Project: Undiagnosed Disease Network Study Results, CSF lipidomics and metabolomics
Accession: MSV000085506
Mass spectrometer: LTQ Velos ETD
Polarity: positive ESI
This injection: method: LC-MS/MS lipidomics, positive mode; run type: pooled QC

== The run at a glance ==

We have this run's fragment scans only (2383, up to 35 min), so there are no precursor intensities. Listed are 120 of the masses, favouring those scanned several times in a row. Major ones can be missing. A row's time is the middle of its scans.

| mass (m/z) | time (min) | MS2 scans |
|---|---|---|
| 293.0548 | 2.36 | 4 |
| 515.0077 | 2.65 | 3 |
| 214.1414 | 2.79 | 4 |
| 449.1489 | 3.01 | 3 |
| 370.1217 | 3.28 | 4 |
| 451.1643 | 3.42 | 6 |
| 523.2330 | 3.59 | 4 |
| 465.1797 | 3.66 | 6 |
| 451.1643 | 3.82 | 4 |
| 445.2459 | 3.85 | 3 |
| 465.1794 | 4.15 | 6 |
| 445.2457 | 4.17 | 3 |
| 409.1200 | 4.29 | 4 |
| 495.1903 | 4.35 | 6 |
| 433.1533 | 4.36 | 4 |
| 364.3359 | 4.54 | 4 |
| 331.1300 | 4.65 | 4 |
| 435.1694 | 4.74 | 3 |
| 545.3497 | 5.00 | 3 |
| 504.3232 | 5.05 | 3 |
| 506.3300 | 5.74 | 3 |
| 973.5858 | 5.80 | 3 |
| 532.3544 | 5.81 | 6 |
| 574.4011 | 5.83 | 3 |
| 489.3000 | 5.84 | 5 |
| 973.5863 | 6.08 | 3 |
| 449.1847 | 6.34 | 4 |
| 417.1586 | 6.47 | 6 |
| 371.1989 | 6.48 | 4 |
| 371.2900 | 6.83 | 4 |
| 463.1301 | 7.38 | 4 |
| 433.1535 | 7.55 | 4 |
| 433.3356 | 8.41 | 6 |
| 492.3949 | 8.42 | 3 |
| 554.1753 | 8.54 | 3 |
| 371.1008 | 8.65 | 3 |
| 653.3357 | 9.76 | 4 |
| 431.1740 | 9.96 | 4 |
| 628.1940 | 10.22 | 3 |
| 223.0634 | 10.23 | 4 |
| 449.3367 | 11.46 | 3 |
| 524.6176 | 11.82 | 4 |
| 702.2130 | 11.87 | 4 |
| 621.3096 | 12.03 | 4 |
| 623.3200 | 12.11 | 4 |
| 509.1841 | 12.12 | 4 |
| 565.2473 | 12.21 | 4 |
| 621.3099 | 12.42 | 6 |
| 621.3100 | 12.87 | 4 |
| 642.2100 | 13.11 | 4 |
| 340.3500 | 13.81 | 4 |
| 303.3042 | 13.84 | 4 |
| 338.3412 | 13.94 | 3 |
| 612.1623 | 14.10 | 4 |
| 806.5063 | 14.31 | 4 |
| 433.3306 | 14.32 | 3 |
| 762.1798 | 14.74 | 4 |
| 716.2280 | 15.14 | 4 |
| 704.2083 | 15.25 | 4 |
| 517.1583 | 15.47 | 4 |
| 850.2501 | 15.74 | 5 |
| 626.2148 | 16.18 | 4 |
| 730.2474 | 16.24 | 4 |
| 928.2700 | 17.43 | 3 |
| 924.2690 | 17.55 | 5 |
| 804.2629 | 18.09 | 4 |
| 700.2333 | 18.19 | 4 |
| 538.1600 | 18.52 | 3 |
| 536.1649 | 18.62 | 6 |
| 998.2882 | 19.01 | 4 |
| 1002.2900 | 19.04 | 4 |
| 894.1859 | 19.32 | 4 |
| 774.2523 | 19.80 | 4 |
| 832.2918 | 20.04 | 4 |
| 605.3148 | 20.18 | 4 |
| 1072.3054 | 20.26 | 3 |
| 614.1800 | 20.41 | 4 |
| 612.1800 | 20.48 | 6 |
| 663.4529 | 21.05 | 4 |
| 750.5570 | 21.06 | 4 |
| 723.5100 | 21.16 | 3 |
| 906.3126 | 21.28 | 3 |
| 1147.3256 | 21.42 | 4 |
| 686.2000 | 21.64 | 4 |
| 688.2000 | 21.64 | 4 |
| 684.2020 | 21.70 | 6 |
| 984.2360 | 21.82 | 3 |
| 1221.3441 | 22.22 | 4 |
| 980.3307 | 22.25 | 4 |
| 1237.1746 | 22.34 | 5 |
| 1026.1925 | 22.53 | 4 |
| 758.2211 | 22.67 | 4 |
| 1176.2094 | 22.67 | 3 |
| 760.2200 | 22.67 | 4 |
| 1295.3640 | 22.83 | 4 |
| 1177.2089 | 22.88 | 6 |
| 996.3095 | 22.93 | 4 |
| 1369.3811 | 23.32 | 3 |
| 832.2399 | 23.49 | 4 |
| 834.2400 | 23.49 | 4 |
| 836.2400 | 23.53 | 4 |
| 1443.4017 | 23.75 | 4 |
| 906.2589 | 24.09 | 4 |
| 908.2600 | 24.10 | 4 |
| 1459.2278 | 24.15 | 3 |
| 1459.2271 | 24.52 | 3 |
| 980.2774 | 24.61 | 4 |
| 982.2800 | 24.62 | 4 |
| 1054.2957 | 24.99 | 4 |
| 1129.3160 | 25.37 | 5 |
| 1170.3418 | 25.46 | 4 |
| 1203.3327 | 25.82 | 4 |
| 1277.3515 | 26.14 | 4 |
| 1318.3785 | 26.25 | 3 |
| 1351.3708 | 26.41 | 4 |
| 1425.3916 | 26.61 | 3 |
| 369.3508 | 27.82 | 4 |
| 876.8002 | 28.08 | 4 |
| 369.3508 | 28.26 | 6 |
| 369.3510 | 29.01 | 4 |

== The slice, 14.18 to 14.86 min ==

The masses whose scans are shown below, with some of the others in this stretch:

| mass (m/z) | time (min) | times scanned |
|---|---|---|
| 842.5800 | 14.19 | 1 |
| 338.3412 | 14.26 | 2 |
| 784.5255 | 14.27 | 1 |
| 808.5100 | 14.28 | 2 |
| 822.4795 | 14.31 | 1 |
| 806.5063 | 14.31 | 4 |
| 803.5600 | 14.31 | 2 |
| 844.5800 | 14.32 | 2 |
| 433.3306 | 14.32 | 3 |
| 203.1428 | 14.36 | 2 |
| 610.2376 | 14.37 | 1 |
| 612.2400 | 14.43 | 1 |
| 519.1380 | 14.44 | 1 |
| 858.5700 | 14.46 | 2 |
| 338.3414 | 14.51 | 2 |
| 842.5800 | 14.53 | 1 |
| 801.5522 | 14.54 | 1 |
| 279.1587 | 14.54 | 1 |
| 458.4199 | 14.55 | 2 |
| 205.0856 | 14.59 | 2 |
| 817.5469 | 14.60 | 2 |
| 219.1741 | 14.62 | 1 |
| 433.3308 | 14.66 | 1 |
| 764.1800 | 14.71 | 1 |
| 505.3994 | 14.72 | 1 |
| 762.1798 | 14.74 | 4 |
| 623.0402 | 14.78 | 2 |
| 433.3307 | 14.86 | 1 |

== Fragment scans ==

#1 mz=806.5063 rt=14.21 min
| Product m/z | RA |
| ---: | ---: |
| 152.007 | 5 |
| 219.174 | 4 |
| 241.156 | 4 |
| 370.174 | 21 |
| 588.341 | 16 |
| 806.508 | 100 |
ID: [M+Na]+ of C48H69N3O6; a weak lead is CC(C)Cc1cc(Cn2c(=O)n(Cc3cc(CC(C)C)c(O)c(C(C)(C)C)c3)c(=O)n(Cc3cc(CC(C)C)c(O)c(C(C)(C)C)c3)c2=O)cc(C(C)(C)C)c1O or something close to it. (p = 0.51). Class: Benzene and substituted derivatives.
Assigned peaks: m/z 152.007 C3H3N3NaO3+; m/z 219.174 C15H23O+; m/z 806.508 precursor

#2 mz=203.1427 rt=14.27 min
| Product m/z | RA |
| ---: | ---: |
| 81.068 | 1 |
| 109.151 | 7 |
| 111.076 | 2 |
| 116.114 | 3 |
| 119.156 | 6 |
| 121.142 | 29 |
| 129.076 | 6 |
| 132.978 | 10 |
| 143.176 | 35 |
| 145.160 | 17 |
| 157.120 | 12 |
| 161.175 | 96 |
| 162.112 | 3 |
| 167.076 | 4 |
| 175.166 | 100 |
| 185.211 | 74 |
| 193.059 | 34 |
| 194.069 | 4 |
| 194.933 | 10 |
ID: Best ion formula, uncertain: C14H19O+. This scan alone may not settle the call. Much of the strong signal is not assigned to this ion.

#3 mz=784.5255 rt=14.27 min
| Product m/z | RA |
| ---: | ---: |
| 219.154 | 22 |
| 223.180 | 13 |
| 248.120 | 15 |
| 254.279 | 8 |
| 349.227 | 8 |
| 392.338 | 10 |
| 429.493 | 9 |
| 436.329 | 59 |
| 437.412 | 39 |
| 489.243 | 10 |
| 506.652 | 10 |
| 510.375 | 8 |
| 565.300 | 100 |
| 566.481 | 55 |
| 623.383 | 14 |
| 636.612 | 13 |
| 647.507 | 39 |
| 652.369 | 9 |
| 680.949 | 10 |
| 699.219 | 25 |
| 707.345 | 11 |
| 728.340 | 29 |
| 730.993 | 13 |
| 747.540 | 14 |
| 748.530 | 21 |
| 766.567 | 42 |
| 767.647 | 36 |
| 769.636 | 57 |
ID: Elutes with scan 1, and together they fit one molecule, C48H69N3O6, as [M+Na]+ there and [M+H]+ here. The ion is then C48H70N3O6+.

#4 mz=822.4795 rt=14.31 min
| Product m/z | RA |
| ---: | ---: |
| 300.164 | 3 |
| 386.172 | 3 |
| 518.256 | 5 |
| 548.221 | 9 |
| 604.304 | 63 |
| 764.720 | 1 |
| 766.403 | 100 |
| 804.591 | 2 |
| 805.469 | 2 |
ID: Appears at about the same time as scan 1, and together they fit one molecule, C48H69N3O6, as [M+Na]+ there and [M+K]+ here. That would make the ion C48H69KN3O6+.

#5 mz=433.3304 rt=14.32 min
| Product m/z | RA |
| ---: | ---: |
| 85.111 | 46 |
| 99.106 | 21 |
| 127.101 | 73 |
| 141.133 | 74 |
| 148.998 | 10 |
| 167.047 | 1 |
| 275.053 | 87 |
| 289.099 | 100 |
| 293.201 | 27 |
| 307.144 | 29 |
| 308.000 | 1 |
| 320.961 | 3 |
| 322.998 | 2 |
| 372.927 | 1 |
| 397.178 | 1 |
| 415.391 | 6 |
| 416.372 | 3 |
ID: Best ion formula, uncertain: C27H45O4+. This scan alone may not settle the call. Much of the strong signal is not assigned to this ion.

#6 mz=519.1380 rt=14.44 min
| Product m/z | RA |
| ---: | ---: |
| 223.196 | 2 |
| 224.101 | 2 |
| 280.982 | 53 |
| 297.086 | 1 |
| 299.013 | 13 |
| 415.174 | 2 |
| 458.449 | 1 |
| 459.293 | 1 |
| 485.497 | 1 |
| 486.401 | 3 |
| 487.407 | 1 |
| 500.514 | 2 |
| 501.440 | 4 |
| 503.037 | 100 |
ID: Likely siloxane background ion. This scan alone may not settle the call. (p = 0.93)

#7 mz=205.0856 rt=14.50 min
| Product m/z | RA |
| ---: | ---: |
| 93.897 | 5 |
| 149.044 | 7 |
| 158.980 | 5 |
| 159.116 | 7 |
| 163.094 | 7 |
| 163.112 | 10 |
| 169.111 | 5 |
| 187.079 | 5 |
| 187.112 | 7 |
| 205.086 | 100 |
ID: Best ion formula, uncertain: C12H13O3+. This scan alone may not settle the call.

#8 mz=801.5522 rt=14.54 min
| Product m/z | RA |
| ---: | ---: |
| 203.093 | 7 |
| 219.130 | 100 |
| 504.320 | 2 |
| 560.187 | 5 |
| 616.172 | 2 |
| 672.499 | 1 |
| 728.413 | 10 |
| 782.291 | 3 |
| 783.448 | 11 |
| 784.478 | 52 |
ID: Best ion formula, uncertain: C48H73N4O6+. This scan alone may not settle the call. Much of the strong signal is not assigned to this ion.

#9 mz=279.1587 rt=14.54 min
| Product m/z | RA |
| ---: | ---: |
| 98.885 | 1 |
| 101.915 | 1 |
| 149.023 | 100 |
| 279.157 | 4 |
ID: Ion C16H23O4+, likely [M+H]+ of C16H22O4; structure open. (p = 0.87). Class: Benzene and substituted derivatives.
Assigned peaks: m/z 149.023 C8H5O3+ (loss of C8H18O); m/z 279.157 precursor

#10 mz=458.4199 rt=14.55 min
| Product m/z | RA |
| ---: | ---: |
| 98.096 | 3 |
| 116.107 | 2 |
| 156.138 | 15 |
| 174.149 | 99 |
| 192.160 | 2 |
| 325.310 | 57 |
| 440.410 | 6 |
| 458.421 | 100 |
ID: Best ion formula, uncertain: C27H56NO4+. This scan alone may not settle the call. (p = 0.88).
Assigned peaks: m/z 156.138 C9H18NO+; m/z 174.149 C9H20NO2+; m/z 325.310 C21H41O2+ (loss of C6H15NO2); m/z 440.410 C27H54NO3+ (loss of H2O); m/z 458.421 precursor

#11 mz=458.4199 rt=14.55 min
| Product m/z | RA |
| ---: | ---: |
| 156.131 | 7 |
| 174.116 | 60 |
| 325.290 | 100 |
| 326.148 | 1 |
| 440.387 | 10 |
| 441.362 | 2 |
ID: Best ion formula, uncertain: C27H56NO4+. This scan alone may not settle the call. Much of the strong signal is not assigned to this ion.

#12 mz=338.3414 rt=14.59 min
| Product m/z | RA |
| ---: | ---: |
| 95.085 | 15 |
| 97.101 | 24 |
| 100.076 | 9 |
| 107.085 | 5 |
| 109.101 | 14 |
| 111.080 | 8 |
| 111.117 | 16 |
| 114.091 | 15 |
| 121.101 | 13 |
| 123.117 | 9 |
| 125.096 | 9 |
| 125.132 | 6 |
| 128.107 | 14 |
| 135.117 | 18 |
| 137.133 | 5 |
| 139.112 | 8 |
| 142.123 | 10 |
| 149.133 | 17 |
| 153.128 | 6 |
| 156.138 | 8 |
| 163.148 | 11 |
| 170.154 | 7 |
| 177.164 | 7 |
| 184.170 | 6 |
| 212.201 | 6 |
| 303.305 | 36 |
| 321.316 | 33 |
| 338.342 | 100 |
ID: A weak lead: FA 22:1 amide, C22H43NO, [M+H]+. (p = 0.60).
Assigned peaks: m/z 95.085 C7H11+; m/z 97.101 C7H13+; m/z 100.076 C5H10NO+; m/z 107.085 C8H11+; m/z 109.101 C8H13+; m/z 111.080 C7H11O+; m/z 111.117 C8H15+; m/z 114.091 C6H12NO+; m/z 121.101 C9H13+; m/z 123.117 C9H15+; m/z 125.096 C8H13O+; m/z 125.132 C9H17+; m/z 128.107 C7H14NO+; m/z 135.117 C10H15+; m/z 137.133 C10H17+; m/z 139.112 C9H15O+ (loss of C13H29N); m/z 142.123 C8H16NO+ (loss of C14H28); m/z 149.133 C11H17+; m/z 153.128 C10H17O+ (loss of C12H27N); m/z 156.138 C9H18NO+ (loss of C13H26); m/z 163.148 C12H19+; m/z 170.154 C10H20NO+ (loss of C12H24); m/z 177.164 C13H21+; m/z 184.170 C11H22NO+ (loss of C11H22); m/z 212.201 C13H26NO+ (loss of C9H18); m/z 303.305 C22H39+ (loss of H2O + NH3); m/z 321.316 C22H41O+ (loss of NH3); m/z 338.342 precursor

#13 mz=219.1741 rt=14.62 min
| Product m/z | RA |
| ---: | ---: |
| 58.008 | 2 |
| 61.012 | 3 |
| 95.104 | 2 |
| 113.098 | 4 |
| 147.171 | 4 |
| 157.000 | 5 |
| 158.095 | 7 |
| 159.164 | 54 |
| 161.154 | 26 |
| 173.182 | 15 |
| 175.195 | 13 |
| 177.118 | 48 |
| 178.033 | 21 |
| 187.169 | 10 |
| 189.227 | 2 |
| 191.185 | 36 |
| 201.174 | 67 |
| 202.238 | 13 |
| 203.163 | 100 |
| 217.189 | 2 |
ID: Best ion formula, uncertain: C15H23O+. This scan alone may not settle the call. Much of the strong signal is not assigned to this ion.

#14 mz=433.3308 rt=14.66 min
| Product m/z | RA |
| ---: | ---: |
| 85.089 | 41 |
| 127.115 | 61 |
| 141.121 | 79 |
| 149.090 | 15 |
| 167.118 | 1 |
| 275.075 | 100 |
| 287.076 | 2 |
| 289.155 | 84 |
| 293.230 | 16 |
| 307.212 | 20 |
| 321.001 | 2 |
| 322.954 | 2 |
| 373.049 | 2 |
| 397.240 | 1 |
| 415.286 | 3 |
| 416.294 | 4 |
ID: Best ion formula, uncertain: C27H45O4+. This scan alone may not settle the call. Much of the strong signal is not assigned to this ion.

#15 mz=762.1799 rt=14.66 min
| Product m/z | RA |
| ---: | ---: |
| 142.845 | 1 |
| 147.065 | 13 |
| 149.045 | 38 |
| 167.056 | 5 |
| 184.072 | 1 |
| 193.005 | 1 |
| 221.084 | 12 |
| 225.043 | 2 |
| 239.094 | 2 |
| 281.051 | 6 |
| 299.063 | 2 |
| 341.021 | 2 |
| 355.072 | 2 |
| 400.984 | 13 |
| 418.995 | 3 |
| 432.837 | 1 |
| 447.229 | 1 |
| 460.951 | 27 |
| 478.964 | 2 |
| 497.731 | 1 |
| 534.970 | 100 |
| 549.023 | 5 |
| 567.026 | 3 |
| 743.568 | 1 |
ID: Likely siloxane background ion. This scan alone may not settle the call. (p = 0.93)

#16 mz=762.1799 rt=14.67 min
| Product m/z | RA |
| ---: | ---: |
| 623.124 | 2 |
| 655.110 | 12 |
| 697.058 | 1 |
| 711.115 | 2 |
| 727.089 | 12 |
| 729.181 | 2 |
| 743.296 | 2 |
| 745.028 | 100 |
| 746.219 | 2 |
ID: Likely siloxane background ion. This scan alone may not settle the call. (p = 0.93)

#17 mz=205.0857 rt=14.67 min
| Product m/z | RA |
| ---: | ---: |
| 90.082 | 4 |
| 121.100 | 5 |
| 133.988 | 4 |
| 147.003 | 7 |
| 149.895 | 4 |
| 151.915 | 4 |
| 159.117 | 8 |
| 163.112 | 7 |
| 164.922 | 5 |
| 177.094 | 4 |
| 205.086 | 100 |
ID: Ion formula C12H13O3+; adduct and structure open. This scan alone may not settle the call.

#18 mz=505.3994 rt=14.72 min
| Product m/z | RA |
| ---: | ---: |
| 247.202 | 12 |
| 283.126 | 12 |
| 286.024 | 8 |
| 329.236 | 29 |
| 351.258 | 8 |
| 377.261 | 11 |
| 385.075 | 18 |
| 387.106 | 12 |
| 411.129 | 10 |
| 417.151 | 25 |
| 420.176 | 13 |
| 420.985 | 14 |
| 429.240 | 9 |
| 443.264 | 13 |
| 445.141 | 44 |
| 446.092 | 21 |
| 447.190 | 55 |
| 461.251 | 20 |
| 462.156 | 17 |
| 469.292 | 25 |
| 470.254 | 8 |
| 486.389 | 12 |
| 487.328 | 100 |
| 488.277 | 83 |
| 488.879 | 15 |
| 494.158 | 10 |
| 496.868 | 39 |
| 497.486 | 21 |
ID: Best ion formula, uncertain: C30H53N2O4+. This scan alone may not settle the call.

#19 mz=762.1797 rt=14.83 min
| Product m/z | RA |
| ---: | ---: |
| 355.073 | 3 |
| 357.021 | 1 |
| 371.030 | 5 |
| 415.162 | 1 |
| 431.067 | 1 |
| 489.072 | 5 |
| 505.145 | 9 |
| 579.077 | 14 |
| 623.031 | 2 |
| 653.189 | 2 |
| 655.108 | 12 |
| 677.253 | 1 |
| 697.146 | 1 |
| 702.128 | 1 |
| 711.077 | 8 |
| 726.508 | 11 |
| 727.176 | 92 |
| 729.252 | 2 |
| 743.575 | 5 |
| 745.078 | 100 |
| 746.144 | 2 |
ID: Likely siloxane background ion. This scan alone may not settle the call. (p = 0.93)

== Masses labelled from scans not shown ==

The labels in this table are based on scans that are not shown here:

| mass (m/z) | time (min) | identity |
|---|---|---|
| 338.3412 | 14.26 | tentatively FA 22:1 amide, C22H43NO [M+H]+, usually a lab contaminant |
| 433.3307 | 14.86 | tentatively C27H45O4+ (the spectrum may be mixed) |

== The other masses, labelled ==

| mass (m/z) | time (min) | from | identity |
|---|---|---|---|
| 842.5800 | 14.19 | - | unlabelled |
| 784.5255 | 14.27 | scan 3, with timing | probably [M+H]+ of the molecule that gives 806.5063 (C48H69N3O6), usually a lab contaminant |
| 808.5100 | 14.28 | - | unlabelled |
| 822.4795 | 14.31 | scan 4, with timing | probably [M+K]+ of the molecule that gives 806.5063 (C48H69N3O6), usually a lab contaminant |
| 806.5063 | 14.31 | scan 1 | tentatively CC(C)Cc1cc(Cn2c(=O)n(Cc3cc(CC(C)C)c(O)c(C(C)(C)C)c3)c(=O)n(Cc3cc(CC(C)C)c(O)c(C(C)(C)C)c3)c2=O)cc(C(C)(C)C)c1O or an isomer, C48H69N3O6 [M+Na]+, usually a lab contaminant |
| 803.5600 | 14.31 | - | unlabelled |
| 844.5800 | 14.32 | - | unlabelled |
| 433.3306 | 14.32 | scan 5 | tentatively C27H45O4+ (the spectrum may be mixed) |
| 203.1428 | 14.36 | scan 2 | tentatively C14H19O+ (the spectrum may be mixed) |
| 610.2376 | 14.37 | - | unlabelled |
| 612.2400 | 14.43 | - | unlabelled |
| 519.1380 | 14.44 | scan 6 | probably a siloxane background ion |
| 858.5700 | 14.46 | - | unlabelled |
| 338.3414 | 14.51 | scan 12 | tentatively FA 22:1 amide, C22H43NO [M+H]+, usually a lab contaminant |
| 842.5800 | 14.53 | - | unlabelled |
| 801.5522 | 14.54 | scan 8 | tentatively C48H73N4O6+ (the spectrum may be mixed) |
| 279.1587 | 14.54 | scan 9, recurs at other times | probably C16H22O4 [M+H]+ (perhaps background, or a peak's tail) |
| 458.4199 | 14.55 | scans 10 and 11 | tentatively C27H56NO4+ |
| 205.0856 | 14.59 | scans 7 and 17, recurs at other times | tentatively C12H13O3+ (perhaps background, or a peak's tail) |
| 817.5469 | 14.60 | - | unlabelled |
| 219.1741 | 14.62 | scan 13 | tentatively C15H23O+ (the spectrum may be mixed) |
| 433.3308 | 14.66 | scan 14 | tentatively C27H45O4+ (the spectrum may be mixed) |
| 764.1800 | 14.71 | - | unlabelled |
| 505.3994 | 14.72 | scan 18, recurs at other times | tentatively C30H53N2O4+ (perhaps background, or a peak's tail) |
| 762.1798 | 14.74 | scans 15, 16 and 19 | probably a siloxane background ion |
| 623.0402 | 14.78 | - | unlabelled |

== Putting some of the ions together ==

- At 14.31 min, 3 masses probably come from one molecule, tentatively CC(C)Cc1cc(Cn2c(=O)n(Cc3cc(CC(C)C)c(O)c(C(C)(C)C)c3)c(=O)n(Cc3cc(CC(C)C)c(O)c(C(C)(C)C)c3)c2=O)cc(C(C)(C)C)c1O or an isomer (C48H69N3O6), usually a lab contaminant: 806.5063 [M+Na]+, 784.5255 [M+H]+ and 822.4795 [M+K]+.